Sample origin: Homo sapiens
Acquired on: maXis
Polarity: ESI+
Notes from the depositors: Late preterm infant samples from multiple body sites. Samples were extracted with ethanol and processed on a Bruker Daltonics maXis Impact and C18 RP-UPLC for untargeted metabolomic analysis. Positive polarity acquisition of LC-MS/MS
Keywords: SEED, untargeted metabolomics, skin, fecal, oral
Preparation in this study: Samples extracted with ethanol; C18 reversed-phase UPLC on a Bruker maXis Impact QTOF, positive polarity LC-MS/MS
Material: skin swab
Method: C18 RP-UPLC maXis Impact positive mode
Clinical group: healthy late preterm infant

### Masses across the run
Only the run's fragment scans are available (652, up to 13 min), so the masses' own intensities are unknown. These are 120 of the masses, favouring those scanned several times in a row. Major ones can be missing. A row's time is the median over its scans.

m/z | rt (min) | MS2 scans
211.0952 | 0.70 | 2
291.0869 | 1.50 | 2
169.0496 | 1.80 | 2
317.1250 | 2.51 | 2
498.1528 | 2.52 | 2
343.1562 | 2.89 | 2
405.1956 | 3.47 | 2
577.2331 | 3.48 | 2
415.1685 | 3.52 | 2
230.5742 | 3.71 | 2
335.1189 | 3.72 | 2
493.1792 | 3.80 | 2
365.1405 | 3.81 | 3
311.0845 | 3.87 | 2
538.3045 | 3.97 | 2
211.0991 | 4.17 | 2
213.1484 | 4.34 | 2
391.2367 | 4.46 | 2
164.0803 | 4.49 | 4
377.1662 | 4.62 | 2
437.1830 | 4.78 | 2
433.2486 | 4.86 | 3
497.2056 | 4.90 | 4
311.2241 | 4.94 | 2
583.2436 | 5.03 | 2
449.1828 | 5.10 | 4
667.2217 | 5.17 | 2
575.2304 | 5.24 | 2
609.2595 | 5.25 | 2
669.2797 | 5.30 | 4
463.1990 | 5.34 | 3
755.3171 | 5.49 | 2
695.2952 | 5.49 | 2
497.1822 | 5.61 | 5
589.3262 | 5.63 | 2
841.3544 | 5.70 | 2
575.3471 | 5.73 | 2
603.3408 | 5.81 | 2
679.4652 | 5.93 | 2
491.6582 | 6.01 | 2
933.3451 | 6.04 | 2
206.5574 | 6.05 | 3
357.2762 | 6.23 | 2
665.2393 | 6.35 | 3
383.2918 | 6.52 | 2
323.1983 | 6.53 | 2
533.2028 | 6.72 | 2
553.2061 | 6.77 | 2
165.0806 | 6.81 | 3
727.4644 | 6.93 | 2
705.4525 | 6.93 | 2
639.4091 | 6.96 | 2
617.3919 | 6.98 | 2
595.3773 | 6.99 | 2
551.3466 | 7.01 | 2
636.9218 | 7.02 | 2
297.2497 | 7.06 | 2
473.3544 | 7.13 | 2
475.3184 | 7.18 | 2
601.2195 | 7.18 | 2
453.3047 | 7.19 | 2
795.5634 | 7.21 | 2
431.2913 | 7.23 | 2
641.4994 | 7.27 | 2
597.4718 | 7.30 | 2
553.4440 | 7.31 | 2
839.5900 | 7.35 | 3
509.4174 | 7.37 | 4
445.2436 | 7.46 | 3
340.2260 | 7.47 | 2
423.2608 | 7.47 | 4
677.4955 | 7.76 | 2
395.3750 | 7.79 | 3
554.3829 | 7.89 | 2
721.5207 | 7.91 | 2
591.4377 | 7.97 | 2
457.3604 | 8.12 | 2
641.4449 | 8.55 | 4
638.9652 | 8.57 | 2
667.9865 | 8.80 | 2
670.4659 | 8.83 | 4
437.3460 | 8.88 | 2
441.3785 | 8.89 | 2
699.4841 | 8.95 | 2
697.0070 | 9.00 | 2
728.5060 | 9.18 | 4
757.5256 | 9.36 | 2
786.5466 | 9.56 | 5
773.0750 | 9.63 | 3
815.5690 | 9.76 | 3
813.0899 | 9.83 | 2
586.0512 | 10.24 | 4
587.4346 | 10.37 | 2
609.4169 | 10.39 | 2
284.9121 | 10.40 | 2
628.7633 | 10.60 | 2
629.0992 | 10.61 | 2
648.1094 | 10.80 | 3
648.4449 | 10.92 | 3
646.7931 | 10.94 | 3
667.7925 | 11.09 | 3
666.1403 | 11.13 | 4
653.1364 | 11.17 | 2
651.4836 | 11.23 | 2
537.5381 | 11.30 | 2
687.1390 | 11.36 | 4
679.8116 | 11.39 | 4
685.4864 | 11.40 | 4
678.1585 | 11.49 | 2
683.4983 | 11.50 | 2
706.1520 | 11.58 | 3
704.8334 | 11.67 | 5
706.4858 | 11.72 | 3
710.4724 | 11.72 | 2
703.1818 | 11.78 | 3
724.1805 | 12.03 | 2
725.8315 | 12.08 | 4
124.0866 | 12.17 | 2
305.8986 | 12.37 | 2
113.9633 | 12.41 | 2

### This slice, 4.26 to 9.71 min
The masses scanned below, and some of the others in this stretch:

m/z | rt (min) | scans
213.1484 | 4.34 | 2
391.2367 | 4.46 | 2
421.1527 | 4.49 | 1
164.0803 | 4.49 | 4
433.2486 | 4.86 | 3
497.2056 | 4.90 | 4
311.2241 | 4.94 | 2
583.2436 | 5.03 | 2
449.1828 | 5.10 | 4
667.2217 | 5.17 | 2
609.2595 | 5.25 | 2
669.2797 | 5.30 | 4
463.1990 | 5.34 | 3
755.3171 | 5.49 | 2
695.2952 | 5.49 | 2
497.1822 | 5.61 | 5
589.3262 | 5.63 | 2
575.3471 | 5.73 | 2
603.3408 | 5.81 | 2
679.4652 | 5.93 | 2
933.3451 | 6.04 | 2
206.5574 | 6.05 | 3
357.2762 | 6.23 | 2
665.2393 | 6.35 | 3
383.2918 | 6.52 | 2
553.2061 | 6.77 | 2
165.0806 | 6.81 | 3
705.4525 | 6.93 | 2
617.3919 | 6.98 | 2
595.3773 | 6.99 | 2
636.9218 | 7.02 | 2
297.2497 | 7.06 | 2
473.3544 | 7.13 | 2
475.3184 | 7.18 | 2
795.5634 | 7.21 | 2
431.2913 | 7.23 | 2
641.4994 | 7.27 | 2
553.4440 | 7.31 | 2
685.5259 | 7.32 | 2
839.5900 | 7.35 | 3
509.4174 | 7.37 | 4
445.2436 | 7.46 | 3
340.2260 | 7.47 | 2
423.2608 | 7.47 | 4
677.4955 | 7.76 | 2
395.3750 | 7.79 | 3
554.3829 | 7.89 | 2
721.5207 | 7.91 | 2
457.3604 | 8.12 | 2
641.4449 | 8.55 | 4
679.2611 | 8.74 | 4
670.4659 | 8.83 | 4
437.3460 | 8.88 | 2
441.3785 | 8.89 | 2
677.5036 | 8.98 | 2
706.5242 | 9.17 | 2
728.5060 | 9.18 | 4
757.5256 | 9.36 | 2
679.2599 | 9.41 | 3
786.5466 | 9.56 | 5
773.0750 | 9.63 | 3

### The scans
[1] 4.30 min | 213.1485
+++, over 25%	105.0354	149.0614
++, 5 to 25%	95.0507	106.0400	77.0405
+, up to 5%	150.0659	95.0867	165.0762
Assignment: Tentative composition C12H21O3+. The call may need more than this one scan. Confidence 0.72.
Peak formulas, by exact mass: 77.0405 = C6H5+; 95.0507 = C6H7O+ (loss of C6H14O2); 105.0354 = C7H5O+

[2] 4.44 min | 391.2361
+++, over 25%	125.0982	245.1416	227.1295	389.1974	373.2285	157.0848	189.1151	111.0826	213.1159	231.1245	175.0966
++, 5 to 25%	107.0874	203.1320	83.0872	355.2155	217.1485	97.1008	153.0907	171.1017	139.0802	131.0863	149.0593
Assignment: Tentative composition C19H35O8+.
Peak formulas, by exact mass: 83.0872 = C6H11+; 97.1008 = C7H13+; 107.0874 = C8H11+; 125.0982 = C8H13O+; 131.0863 = C10H11+; 149.0593 = C9H9O2+; 153.0907 = C9H13O2+; 157.0848 = C8H13O3+; 171.1017 = C9H15O3+; 175.0966 = C8H15O4+; 227.1295 = C12H19O4+ (loss of C7H16O4); 231.1245 = C11H19O5+ (loss of C8H16O3); 245.1416 = C12H21O5+ (loss of C7H14O3); 355.2155 = C19H31O6+ (loss of 2 H2O)

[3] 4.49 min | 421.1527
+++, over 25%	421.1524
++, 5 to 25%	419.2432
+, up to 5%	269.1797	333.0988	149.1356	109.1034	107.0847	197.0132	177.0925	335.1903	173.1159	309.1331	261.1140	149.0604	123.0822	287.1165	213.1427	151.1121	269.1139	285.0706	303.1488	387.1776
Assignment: Tentative composition C19H26NaO9+. A better scan would help confirm this.

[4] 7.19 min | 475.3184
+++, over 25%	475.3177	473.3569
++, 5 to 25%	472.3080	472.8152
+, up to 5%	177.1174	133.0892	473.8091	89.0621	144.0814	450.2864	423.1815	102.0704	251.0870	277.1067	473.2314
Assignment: Tentative composition C27H43N2O5+. The call may need more than this one scan. Some main peaks are unassigned, so the spectrum may be mixed.

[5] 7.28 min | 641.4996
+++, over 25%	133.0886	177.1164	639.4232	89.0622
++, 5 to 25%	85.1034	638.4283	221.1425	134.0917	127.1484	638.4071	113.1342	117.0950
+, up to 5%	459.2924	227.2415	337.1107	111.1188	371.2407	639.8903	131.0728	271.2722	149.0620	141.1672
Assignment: Low-mass fragments fit 127.1484 C9H19+, 113.1342 C8H17+. No formula scored well. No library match.

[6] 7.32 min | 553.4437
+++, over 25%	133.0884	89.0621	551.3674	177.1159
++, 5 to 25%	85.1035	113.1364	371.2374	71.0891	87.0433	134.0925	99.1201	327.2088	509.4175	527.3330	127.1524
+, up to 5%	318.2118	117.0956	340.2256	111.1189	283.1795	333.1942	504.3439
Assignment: The ion is C28H61N2O8+. This ion alone may not settle the call.

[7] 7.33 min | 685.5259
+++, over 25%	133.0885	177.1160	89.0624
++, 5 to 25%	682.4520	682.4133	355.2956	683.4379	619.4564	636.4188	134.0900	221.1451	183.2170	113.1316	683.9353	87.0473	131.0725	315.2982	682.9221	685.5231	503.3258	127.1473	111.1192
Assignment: Low-mass fragments fit 127.1473 C9H19+, 113.1316 C8H17+. No formula scored well. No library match.

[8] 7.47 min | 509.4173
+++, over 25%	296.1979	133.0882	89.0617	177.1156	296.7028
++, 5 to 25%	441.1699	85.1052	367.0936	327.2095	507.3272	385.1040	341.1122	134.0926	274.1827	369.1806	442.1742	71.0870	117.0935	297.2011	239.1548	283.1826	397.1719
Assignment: Low-mass fragments fit 89.0617 C4H9O2+, 71.0870 C5H11+. No formula scored well. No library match.

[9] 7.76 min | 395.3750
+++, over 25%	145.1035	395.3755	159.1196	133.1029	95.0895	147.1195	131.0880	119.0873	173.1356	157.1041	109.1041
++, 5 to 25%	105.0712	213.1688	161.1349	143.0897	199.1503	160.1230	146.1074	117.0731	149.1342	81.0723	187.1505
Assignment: Low-mass fragments fit 149.1342 C11H17+. No formula scored well. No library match.

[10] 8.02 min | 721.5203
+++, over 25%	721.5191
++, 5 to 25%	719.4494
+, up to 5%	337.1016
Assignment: Tentative composition C40H74NaO9+. This ion alone may not settle the call.

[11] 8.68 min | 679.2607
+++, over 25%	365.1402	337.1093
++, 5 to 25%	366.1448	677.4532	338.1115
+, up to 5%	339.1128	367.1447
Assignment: Candidate ion formulas, none certain: C33H43O15+, score 0.44. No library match.

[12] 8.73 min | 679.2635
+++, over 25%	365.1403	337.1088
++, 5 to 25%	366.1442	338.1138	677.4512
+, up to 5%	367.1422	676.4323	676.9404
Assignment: Candidate ion formulas, none certain: C33H43O15+, score 0.22. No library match.

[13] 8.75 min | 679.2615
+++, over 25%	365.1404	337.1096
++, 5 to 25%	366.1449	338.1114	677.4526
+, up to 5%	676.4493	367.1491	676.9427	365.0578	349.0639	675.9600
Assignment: Candidate ion formulas, none certain: C33H43O15+, score 0.39. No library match.

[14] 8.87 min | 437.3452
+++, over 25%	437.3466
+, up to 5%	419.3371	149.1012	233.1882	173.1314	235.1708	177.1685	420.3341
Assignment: The ion is C30H45O2+. A better scan would help confirm this.

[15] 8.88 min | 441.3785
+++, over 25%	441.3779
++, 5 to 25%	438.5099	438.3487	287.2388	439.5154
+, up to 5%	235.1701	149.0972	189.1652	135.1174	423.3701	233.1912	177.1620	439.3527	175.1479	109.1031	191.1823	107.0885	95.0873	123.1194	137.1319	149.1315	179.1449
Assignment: Tentative composition C30H49O2+. A better scan would help confirm this.

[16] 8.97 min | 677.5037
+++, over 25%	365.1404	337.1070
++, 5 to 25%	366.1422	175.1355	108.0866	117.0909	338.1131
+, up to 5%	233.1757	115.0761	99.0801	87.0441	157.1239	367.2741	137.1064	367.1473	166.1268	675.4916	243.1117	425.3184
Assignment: Tentative composition C37H70N2NaO7+. A better scan would help confirm this.

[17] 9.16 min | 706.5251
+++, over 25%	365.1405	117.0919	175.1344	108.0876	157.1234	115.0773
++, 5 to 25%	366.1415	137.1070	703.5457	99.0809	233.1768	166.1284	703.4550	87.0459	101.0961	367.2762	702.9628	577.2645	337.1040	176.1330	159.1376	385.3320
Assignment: Tentative composition C41H73NO6P+. This ion alone may not settle the call.

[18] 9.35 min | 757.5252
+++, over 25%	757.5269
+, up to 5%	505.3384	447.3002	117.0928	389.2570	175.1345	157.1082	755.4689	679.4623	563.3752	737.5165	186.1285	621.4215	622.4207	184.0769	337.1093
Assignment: Tentative composition C42H75N2NaO6P+. This ion alone may not settle the call. Confidence 0.87.
Peak formulas, by exact mass: 117.0928 = C6H13O2+; 184.0769 = C12H10NO+; 186.1285 = C13H16N+; 757.5269 = precursor

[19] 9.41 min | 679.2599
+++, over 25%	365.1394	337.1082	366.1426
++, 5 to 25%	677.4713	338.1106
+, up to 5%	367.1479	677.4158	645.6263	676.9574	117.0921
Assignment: Candidate ion formulas, none certain: C33H43O15+, score 0.32. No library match.

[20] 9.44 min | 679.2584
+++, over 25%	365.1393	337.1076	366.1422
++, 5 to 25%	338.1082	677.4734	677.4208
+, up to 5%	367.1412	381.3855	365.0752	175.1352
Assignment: Candidate ion formulas, none certain: C33H43O15+, score 0.40; C31H44NaO15+, score 0.13. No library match.

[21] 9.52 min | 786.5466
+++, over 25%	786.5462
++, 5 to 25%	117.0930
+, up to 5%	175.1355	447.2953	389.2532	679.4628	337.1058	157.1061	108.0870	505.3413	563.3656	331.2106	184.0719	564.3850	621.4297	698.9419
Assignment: Tentatively the lipid PC O-36:6 (C44H78NO7P, [M+Na]+). This ion alone may not settle the call. Confidence 0.60.
Peak formulas, by exact mass: 117.0930 = C6H13O2+; 786.5462 = precursor

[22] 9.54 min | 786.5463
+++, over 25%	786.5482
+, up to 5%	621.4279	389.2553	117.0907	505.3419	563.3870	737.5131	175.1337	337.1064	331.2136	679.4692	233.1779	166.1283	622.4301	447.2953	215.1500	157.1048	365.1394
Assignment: Tentatively the lipid PC O-36:6 (C44H78NO7P, [M+Na]+). This ion alone may not settle the call. Confidence 0.63.
Peak formulas, by exact mass: 117.0907 = C6H13O2+; 175.1337 = C9H19O3+; 786.5482 = precursor

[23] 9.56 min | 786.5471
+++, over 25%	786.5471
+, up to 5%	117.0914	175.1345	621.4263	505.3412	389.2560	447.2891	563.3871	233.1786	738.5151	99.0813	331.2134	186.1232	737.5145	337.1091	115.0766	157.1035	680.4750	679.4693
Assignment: Likely the lipid PC O-36:6 (C44H78NO7P, [M+Na]+). This ion alone may not settle the call. Confidence 0.70.
Peak formulas, by exact mass: 99.0813 = C6H11O+; 115.0766 = C6H11O2+; 117.0914 = C6H13O2+; 175.1345 = C9H19O3+; 738.5151 = C43H74NNaO5P+ (loss of CH4O2); 786.5471 = precursor

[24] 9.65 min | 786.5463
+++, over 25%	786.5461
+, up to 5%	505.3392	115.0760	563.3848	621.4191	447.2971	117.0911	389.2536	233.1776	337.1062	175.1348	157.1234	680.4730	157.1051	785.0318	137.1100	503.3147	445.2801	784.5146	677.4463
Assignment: Tentatively the lipid PC O-36:6 (C44H78NO7P, [M+Na]+). This ion alone may not settle the call. Confidence 0.70.
Peak formulas, by exact mass: 115.0760 = C6H11O2+; 117.0911 = C6H13O2+; 157.1234 = C9H17O2+; 175.1348 = C9H19O3+; 677.4463 = C37H67NaO7P+ (loss of C7H11N); 786.5461 = precursor

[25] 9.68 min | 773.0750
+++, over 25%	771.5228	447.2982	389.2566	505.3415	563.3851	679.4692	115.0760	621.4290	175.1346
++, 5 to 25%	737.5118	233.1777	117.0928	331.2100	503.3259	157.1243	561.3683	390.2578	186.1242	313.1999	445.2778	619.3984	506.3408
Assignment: Low-mass fragments fit 157.1243 C9H17O2+, 117.0928 C6H13O2+. No formula scored well. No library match.

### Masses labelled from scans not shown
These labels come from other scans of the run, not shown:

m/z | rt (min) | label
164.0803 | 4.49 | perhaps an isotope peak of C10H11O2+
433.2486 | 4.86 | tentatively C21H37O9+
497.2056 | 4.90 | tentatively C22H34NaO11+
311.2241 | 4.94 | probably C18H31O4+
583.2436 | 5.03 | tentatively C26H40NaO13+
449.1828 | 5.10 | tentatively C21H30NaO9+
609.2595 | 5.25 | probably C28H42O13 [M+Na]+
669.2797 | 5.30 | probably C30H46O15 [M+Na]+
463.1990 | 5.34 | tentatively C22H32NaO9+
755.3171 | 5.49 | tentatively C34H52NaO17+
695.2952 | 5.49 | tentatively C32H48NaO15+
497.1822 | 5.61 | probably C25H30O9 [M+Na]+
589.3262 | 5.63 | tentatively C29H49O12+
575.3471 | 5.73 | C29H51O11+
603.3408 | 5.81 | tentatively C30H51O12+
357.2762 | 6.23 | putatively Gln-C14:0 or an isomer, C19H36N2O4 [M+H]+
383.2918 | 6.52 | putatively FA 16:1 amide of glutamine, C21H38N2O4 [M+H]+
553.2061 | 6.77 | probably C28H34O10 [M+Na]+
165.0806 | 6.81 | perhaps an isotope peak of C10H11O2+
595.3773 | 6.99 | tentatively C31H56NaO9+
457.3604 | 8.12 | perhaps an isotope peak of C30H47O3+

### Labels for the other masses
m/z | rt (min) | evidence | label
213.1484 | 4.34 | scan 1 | tentatively C12H21O3+
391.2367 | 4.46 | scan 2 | tentatively C19H35O8+
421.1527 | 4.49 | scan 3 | tentatively C19H26NaO9+
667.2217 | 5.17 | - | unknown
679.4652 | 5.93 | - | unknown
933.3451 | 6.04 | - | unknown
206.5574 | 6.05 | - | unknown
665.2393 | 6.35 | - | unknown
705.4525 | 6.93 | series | likely an ethoxylated polymer, one of a series with steps of C2H4O
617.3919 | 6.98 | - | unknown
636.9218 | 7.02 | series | likely an ethoxylated polymer, one of a series with steps of C2H4O
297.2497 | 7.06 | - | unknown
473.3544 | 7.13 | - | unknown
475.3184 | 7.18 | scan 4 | tentatively C27H43N2O5+ (the spectrum may be mixed)
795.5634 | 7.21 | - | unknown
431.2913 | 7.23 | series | likely an ethoxylated polymer, one of a series with steps of C2H4O
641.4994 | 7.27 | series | likely an ethoxylated polymer, one of a series with steps of C2H4O
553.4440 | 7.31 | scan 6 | probably C28H61N2O8+
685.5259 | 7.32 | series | likely an ethoxylated polymer, one of a series with steps of C2H4O
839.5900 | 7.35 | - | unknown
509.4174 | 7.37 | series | likely an ethoxylated polymer, one of a series with steps of C2H4O
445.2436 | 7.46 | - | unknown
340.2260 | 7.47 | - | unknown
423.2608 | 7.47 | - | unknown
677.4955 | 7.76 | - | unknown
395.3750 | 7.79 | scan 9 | unknown
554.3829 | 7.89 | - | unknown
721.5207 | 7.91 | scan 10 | tentatively C40H74NaO9+
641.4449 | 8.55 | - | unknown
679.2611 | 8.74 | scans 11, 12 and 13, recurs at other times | unknown (perhaps background, or a peak's tail)
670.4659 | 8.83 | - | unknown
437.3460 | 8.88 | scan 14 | probably C30H45O2+
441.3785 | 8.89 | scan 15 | tentatively C30H49O2+
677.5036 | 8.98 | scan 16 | tentatively C37H70N2NaO7+
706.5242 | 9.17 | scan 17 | tentatively C41H73NO6P+
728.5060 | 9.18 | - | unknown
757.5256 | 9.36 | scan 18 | tentatively C42H75N2NaO6P+
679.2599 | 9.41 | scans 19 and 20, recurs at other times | unknown (perhaps background, or a peak's tail)
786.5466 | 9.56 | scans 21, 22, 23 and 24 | likely PC O-36:6, C44H78NO7P [M+Na]+
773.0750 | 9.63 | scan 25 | unknown